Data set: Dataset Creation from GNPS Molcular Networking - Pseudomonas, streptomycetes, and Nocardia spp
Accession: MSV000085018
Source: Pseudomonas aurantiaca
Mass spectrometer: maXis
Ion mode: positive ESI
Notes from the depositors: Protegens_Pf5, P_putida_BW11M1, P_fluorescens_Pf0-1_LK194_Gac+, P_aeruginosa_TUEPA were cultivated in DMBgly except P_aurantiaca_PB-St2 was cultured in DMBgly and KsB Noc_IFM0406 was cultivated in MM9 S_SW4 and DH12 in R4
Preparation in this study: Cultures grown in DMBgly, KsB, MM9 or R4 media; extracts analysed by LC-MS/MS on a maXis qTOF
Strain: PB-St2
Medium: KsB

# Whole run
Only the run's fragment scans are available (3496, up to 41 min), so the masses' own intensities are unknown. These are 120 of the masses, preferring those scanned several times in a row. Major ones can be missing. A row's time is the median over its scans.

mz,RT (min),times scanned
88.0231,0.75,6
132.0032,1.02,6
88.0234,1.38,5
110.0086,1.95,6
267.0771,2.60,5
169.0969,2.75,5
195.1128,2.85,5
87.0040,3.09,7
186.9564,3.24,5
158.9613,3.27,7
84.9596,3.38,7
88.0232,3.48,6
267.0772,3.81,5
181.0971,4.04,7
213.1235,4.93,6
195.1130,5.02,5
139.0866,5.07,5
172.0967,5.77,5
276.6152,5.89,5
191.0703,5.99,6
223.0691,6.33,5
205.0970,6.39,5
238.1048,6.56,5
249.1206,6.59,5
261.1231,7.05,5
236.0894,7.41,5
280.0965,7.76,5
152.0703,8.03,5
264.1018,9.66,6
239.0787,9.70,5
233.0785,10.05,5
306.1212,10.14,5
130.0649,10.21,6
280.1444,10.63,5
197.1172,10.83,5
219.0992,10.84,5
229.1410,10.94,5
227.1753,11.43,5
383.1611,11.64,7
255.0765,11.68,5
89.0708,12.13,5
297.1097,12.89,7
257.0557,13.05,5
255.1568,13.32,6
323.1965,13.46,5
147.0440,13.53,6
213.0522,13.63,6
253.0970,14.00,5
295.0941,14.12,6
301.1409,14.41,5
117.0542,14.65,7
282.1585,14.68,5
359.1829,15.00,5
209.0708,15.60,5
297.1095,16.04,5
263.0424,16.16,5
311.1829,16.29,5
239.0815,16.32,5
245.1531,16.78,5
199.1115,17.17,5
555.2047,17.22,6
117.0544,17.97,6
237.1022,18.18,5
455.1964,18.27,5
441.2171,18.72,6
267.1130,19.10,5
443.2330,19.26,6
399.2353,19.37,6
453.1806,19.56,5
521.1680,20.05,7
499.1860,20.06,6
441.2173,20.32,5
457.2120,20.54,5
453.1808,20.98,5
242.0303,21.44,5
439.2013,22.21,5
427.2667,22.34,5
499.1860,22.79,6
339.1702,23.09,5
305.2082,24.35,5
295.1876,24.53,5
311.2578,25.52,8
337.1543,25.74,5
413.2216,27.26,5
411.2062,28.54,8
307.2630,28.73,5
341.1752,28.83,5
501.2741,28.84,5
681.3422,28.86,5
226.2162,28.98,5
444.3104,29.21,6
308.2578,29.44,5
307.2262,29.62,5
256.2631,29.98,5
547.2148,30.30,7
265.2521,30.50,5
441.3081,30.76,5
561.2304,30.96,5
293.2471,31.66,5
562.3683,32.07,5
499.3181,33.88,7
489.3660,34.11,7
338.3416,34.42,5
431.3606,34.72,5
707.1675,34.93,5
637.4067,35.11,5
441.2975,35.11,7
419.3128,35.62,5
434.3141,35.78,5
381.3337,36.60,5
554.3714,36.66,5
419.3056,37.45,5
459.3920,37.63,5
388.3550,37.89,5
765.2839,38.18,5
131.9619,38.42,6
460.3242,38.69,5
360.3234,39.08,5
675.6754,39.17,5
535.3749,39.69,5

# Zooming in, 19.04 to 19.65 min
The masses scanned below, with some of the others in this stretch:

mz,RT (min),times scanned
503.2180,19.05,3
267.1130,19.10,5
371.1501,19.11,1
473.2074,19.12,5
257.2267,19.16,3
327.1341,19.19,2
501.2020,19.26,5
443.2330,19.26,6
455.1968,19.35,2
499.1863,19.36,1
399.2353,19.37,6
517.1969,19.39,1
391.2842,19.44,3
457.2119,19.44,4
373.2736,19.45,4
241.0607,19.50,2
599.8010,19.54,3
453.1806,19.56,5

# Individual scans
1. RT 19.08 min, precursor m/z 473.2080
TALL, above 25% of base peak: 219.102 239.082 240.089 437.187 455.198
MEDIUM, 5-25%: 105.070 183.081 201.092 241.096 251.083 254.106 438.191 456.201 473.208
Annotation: C28H29N2O5+; most likely C28H28N2O5 as [M+H]+. No structure assigned. (p = 0.80).
Peak assignments:
  473.208 = precursor
  455.198 = C28H27N2O4+ (H2O lost)
  437.187 = C28H25N2O3+ (2 H2O lost)
  254.106 = C15H14N2O2+•
  251.083 = C15H11N2O2+
  241.096 = C11H15NO5+•
  240.089 = C14H12N2O2+•
  239.082 = C14H11N2O2+
  219.102 = C13H15O3+
  201.092 = C13H13O2+
  183.081 = C13H11O+
  105.070 = C8H9+

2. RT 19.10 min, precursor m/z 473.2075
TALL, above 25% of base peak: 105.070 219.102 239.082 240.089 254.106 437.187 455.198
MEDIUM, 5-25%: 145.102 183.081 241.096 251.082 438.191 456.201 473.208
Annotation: C28H29N2O5+; most likely C28H28N2O5 as [M+H]+. No structure assigned. (p = 0.80).
Peak assignments:
  473.208 = precursor
  455.198 = C28H27N2O4+ (H2O lost)
  437.187 = C28H25N2O3+ (2 H2O lost)
  254.106 = C15H14N2O2+•
  251.082 = C15H11N2O2+
  241.096 = C11H15NO5+•
  240.089 = C14H12N2O2+•
  239.082 = C14H11N2O2+
  219.102 = C13H15O3+
  183.081 = C13H11O+
  145.102 = C11H13+
  105.070 = C8H9+

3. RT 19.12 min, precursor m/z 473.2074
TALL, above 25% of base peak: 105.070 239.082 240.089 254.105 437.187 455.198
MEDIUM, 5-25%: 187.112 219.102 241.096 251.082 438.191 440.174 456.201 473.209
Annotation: C28H29N2O5+; most likely C28H28N2O5 as [M+H]+. No structure assigned. (p = 0.80).
Peak assignments:
  473.209 = precursor
  455.198 = C28H27N2O4+ (H2O lost)
  437.187 = C28H25N2O3+ (2 H2O lost)
  254.105 = C15H14N2O2+•
  251.082 = C15H11N2O2+
  241.096 = C11H15NO5+•
  240.089 = C14H12N2O2+•
  239.082 = C14H11N2O2+
  219.102 = C13H15O3+
  187.112 = C13H15O+
  105.070 = C8H9+

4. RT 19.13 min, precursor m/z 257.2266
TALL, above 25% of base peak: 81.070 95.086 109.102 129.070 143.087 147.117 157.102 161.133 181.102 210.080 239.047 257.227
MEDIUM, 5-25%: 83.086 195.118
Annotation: Low-mass fragments fit 161.133 C12H17+, 157.102 C12H13+, 147.117 C11H15+, 129.070 C10H9+, 109.102 C8H13+, 95.086 C7H11+, 83.086 C6H11+, 81.070 C6H9+.

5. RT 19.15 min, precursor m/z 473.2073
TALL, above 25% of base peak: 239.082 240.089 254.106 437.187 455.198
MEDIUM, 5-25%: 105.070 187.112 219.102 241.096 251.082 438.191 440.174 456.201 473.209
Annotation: C28H29N2O5+; most likely C28H28N2O5 as [M+H]+. No structure assigned. (p = 0.80).
Peak assignments:
  473.209 = precursor
  455.198 = C28H27N2O4+ (H2O lost)
  437.187 = C28H25N2O3+ (2 H2O lost)
  254.106 = C15H14N2O2+•
  251.082 = C15H11N2O2+
  240.089 = C14H12N2O2+•
  239.082 = C14H11N2O2+
  219.102 = C13H15O3+
  187.112 = C13H15O+
  105.070 = C8H9+

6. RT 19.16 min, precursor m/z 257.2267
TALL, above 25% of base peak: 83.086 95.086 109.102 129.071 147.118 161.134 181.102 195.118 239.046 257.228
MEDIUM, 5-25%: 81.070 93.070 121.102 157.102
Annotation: Tentative composition C19H29+. (p = 0.86).
Peak assignments:
  257.228 = precursor
  161.134 = C12H17+ (C7H12 lost)
  157.102 = C12H13+
  147.118 = C11H15+
  129.071 = C10H9+
  121.102 = C9H13+
  109.102 = C8H13+
  95.086 = C7H11+
  93.070 = C7H9+
  83.086 = C6H11+
  81.070 = C6H9+
Structure candidates, most likely first:
  7% Androstenol, CC12C=CCC1C1CCC3CC(O)CCC3(C)C1CC2 as [M+H-H2O]+
  4% CC12C=CCC1C1CC=C3CCCCC3(C)C1CC2 as [M+H]+
  4% Androstane-3,17-diol, CC12CCC3C(CCC4CC(O)CCC43C)C1CCC2O as [M+H-2H2O]+
  85% none of these

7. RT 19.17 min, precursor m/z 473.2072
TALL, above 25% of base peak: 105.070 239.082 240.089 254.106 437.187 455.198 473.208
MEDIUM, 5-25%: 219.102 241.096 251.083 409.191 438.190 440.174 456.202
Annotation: C28H29N2O5+; most likely C28H28N2O5 as [M+H]+. No structure assigned. (p = 0.80).
Peak assignments:
  473.208 = precursor
  455.198 = C28H27N2O4+ (H2O lost)
  437.187 = C28H25N2O3+ (2 H2O lost)
  409.191 = C27H25N2O2+ (CH2O2 + H2O lost)
  254.106 = C15H14N2O2+•
  251.083 = C15H11N2O2+
  241.096 = C11H15NO5+•
  240.089 = C14H12N2O2+•
  239.082 = C14H11N2O2+
  219.102 = C13H15O3+
  105.070 = C8H9+

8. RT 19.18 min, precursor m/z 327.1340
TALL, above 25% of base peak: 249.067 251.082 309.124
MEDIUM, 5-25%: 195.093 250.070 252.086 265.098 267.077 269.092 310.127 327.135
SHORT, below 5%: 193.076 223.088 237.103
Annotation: C18H19N2O4+; most likely C18H18N2O4 as [M+H]+. No structure assigned. (p = 0.85).
Peak assignments:
  327.135 = precursor
  309.124 = C18H17N2O3+ (H2O lost)
  269.092 = C15H13N2O3+ (C3H6O lost)
  267.077 = C15H11N2O3+ (C3H8O lost)
  265.098 = C16H13N2O2+ (C2H6O2 lost)
  251.082 = C15H11N2O2+ (C3H8O2 lost)
  249.067 = C15H9N2O2+
  223.088 = C14H11N2O+
  195.093 = C13H11N2+

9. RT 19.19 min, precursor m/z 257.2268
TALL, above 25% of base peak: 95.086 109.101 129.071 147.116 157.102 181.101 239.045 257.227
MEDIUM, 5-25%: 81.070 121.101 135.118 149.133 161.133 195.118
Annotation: Tentative composition C19H29+. (p = 0.86).
Peak assignments:
  257.227 = precursor
  161.133 = C12H17+ (C7H12 lost)
  157.102 = C12H13+
  149.133 = C11H17+
  147.116 = C11H15+
  135.118 = C10H15+
  129.071 = C10H9+
  121.101 = C9H13+
  109.101 = C8H13+
  95.086 = C7H11+
  81.070 = C6H9+
Structure candidates, most likely first:
  7% Androstenol, CC12C=CCC1C1CCC3CC(O)CCC3(C)C1CC2 as [M+H-H2O]+
  4% CC12C=CCC1C1CC=C3CCCCC3(C)C1CC2 as [M+H]+
  4% Androstane-3,17-diol, CC12CCC3C(CCC4CC(O)CCC43C)C1CCC2O as [M+H-2H2O]+
  85% none of these

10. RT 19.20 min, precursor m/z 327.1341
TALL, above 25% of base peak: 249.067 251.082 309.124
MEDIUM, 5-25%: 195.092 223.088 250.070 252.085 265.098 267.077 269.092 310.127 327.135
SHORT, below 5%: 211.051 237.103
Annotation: C18H19N2O4+; most likely C18H18N2O4 as [M+H]+. No structure assigned. (p = 0.85).
Peak assignments:
  327.135 = precursor
  309.124 = C18H17N2O3+ (H2O lost)
  269.092 = C15H13N2O3+ (C3H6O lost)
  267.077 = C15H11N2O3+ (C3H8O lost)
  265.098 = C16H13N2O2+ (C2H6O2 lost)
  251.082 = C15H11N2O2+ (C3H8O2 lost)
  249.067 = C15H9N2O2+
  237.103 = C15H13N2O+ (C3H6O3 lost)
  223.088 = C14H11N2O+
  195.092 = C13H11N2+

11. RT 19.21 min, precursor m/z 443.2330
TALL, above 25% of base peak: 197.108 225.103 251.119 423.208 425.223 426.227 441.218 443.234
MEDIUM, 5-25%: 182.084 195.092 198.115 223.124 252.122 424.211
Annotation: Ion formula C28H31N2O3+; adduct and structure open. (p = 0.96).
Peak assignments:
  443.234 = precursor
  425.223 = C28H29N2O2+ (H2O lost)
  251.119 = C16H15N2O+
  225.103 = C14H13N2O+
  223.124 = C15H15N2+
  198.115 = C13H14N2+•
  197.108 = C13H13N2+
  195.092 = C13H11N2+

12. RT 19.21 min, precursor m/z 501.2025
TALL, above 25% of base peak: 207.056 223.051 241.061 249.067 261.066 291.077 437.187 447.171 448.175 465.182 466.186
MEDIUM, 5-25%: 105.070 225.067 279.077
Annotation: C29H29N2O6+; most likely C29H28N2O6 as [M+H]+. No structure assigned. (p = 0.87).
Peak assignments:
  465.182 = C29H25N2O4+ (2 H2O lost)
  447.171 = C29H23N2O3+ (3 H2O lost)
  437.187 = C28H25N2O3+ (CH2O2 + H2O lost)
  291.077 = C17H11N2O3+
  279.077 = C16H11N2O3+
  261.066 = C16H9N2O2+
  249.067 = C15H9N2O2+
  241.061 = C13H9N2O3+
  225.067 = C13H9N2O2+
  223.051 = C13H7N2O2+
  207.056 = C13H7N2O+
  105.070 = C8H9+

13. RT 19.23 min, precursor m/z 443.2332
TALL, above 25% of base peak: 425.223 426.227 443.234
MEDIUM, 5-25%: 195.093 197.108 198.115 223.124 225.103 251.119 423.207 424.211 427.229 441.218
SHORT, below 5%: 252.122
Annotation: Ion formula C28H31N2O3+; adduct and structure open. (p = 0.96).
Peak assignments:
  443.234 = precursor
  425.223 = C28H29N2O2+ (H2O lost)
  251.119 = C16H15N2O+
  225.103 = C14H13N2O+
  223.124 = C15H15N2+
  198.115 = C13H14N2+•
  197.108 = C13H13N2+
  195.093 = C13H11N2+

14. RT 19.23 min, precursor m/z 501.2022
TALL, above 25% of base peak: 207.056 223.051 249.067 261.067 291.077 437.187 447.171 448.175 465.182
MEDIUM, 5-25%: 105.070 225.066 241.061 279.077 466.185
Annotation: C29H29N2O6+; most likely C29H28N2O6 as [M+H]+. No structure assigned. (p = 0.88).
Peak assignments:
  465.182 = C29H25N2O4+ (2 H2O lost)
  447.171 = C29H23N2O3+ (3 H2O lost)
  437.187 = C28H25N2O3+ (CH2O2 + H2O lost)
  291.077 = C17H11N2O3+
  279.077 = C16H11N2O3+
  261.067 = C16H9N2O2+
  249.067 = C15H9N2O2+
  241.061 = C13H9N2O3+
  225.066 = C13H9N2O2+
  223.051 = C13H7N2O2+
  207.056 = C13H7N2O+
  105.070 = C8H9+

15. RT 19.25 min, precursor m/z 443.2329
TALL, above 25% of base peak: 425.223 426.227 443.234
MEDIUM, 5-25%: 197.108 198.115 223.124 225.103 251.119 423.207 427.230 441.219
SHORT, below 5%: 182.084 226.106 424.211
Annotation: Ion formula C28H31N2O3+; adduct and structure open. (p = 0.96).
Peak assignments:
  443.234 = precursor
  425.223 = C28H29N2O2+ (H2O lost)
  251.119 = C16H15N2O+
  225.103 = C14H13N2O+
  223.124 = C15H15N2+
  197.108 = C13H13N2+

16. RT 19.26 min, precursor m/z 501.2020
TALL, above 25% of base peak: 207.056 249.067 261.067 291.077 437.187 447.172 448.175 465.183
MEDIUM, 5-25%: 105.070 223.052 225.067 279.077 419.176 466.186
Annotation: C29H29N2O6+; most likely C29H28N2O6 as [M+H]+. No structure assigned. (p = 0.88).
Peak assignments:
  465.183 = C29H25N2O4+ (2 H2O lost)
  447.172 = C29H23N2O3+ (3 H2O lost)
  437.187 = C28H25N2O3+ (CH2O2 + H2O lost)
  419.176 = C28H23N2O2+
  291.077 = C17H11N2O3+
  279.077 = C16H11N2O3+
  261.067 = C16H9N2O2+
  249.067 = C15H9N2O2+
  225.067 = C13H9N2O2+
  223.052 = C13H7N2O2+
  207.056 = C13H7N2O+
  105.070 = C8H9+

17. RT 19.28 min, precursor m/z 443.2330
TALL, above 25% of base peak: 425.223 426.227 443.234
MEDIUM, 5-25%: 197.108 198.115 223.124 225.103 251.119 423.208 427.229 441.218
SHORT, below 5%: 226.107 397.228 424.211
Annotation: Ion formula C28H31N2O3+; adduct and structure open. (p = 0.96).
Peak assignments:
  443.234 = precursor
  425.223 = C28H29N2O2+ (H2O lost)
  251.119 = C16H15N2O+
  225.103 = C14H13N2O+
  223.124 = C15H15N2+
  197.108 = C13H13N2+

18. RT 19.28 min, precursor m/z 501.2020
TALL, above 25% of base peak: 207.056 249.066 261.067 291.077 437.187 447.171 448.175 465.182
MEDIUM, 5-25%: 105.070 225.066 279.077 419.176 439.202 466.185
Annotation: C29H29N2O6+; most likely C29H28N2O6 as [M+H]+. No structure assigned. (p = 0.88).
Peak assignments:
  465.182 = C29H25N2O4+ (2 H2O lost)
  447.171 = C29H23N2O3+ (3 H2O lost)
  439.202 = C28H27N2O3+ (CH2O3 lost)
  437.187 = C28H25N2O3+ (CH2O2 + H2O lost)
  419.176 = C28H23N2O2+
  291.077 = C17H11N2O3+
  279.077 = C16H11N2O3+
  261.067 = C16H9N2O2+
  249.066 = C15H9N2O2+
  225.066 = C13H9N2O2+
  207.056 = C13H7N2O+
  105.070 = C8H9+

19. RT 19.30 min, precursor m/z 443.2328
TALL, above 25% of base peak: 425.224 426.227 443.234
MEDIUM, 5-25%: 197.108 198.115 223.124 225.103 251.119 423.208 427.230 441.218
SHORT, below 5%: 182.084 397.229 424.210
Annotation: Ion formula C28H31N2O3+; adduct and structure open. (p = 0.96).
Peak assignments:
  443.234 = precursor
  425.224 = C28H29N2O2+ (H2O lost)
  251.119 = C16H15N2O+
  225.103 = C14H13N2O+
  223.124 = C15H15N2+
  197.108 = C13H13N2+

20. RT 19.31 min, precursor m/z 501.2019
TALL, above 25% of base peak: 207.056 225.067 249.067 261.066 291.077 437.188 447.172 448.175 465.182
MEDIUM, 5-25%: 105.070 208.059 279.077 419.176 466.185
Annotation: C29H29N2O6+; most likely C29H28N2O6 as [M+H]+. No structure assigned. (p = 0.87).
Peak assignments:
  465.182 = C29H25N2O4+ (2 H2O lost)
  447.172 = C29H23N2O3+ (3 H2O lost)
  437.188 = C28H25N2O3+ (CH2O2 + H2O lost)
  419.176 = C28H23N2O2+
  291.077 = C17H11N2O3+
  279.077 = C16H11N2O3+
  261.066 = C16H9N2O2+
  249.067 = C15H9N2O2+
  225.067 = C13H9N2O2+
  207.056 = C13H7N2O+
  105.070 = C8H9+

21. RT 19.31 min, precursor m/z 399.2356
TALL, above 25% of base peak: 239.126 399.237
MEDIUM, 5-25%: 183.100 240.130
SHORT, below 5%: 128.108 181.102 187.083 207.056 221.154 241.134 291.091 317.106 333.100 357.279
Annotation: Tentative composition C19H36NaO7+. (p = 0.51).
Peak assignments:
  399.237 = precursor
  239.126 = C11H20NaO4+
  183.100 = C8H16NaO3+
  181.102 = C14H13+

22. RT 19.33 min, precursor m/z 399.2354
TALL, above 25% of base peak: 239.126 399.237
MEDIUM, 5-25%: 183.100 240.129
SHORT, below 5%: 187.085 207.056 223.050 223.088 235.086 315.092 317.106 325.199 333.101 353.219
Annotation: Tentative composition C19H36NaO7+. (p = 0.51).
Peak assignments:
  399.237 = precursor
  239.126 = C11H20NaO4+
  183.100 = C8H16NaO3+

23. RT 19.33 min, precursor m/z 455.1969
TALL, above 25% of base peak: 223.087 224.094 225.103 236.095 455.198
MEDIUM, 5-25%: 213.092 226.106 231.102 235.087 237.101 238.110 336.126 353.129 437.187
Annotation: Candidate ion formulas, none certain: C28H27N2O4+ 0.75. If right, neutral C28H26N2O4, [M+H]+. If C28H27N2O4+: assigned product ions: 437.187 C28H25N2O3+, 353.129 C23H17N2O2+, 235.087 C15H11N2O+, 231.102 C14H15O3+, 225.103 C14H13N2O+, 223.087 C14H11N2O+, 213.092 C14H13O2+. Precursor loses H2O to 437.187.

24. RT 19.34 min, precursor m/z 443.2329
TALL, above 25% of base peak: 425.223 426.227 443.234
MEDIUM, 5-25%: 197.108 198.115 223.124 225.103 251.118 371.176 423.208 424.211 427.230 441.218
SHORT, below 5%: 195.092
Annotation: Ion formula C28H31N2O3+; adduct and structure open. (p = 0.96).
Peak assignments:
  443.234 = precursor
  425.223 = C28H29N2O2+ (H2O lost)
  371.176 = C24H23N2O2+ (C4H8O lost)
  251.118 = C16H15N2O+
  225.103 = C14H13N2O+
  223.124 = C15H15N2+
  197.108 = C13H13N2+

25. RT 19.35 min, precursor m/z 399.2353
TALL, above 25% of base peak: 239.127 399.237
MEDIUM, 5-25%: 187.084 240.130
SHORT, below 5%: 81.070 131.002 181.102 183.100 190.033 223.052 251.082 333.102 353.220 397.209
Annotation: Tentative composition C19H36NaO7+. (p = 0.51).
Peak assignments:
  399.237 = precursor
  239.127 = C11H20NaO4+
  183.100 = C8H16NaO3+

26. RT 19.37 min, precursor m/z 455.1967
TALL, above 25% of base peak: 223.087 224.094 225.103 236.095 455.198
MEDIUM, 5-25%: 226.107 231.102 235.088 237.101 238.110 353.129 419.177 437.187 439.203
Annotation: Candidate ion formulas, none certain: C28H27N2O4+ 0.79. If right, neutral C28H26N2O4, [M+H]+. If C28H27N2O4+: fragments: 437.187 C28H25N2O3+, 419.177 C28H23N2O2+, 353.129 C23H17N2O2+, 235.088 C15H11N2O+, 231.102 C14H15O3+, 225.103 C14H13N2O+, 223.087 C14H11N2O+. Precursor loses H2O to 437.187.

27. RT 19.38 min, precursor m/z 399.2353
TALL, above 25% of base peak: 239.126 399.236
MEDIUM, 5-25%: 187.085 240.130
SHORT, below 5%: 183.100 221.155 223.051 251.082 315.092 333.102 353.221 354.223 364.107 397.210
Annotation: Tentative composition C19H36NaO7+. (p = 0.51).
Peak assignments:
  399.236 = precursor
  239.126 = C11H20NaO4+
  183.100 = C8H16NaO3+

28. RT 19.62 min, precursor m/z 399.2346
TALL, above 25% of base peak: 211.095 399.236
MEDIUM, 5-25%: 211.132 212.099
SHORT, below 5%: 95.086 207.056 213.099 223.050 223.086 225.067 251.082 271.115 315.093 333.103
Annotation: Not annotated.

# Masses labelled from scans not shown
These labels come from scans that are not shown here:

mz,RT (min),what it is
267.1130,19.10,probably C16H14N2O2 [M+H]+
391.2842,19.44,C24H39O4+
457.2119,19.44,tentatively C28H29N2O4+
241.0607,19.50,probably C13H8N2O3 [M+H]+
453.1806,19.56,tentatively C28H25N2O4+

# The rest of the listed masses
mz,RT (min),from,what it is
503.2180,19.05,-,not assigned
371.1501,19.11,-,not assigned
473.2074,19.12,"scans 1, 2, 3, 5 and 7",probably C28H28N2O5 [M+H]+
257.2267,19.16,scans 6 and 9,tentatively C19H29+
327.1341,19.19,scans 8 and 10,probably C18H18N2O4 [M+H]+
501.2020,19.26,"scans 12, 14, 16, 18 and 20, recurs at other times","probably C29H28N2O6 [M+H]+ (perhaps background, or a peak's tail)"
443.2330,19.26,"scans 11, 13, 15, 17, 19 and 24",C28H31N2O3+
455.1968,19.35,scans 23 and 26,not assigned
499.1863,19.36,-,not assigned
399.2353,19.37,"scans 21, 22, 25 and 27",tentatively C19H36NaO7+
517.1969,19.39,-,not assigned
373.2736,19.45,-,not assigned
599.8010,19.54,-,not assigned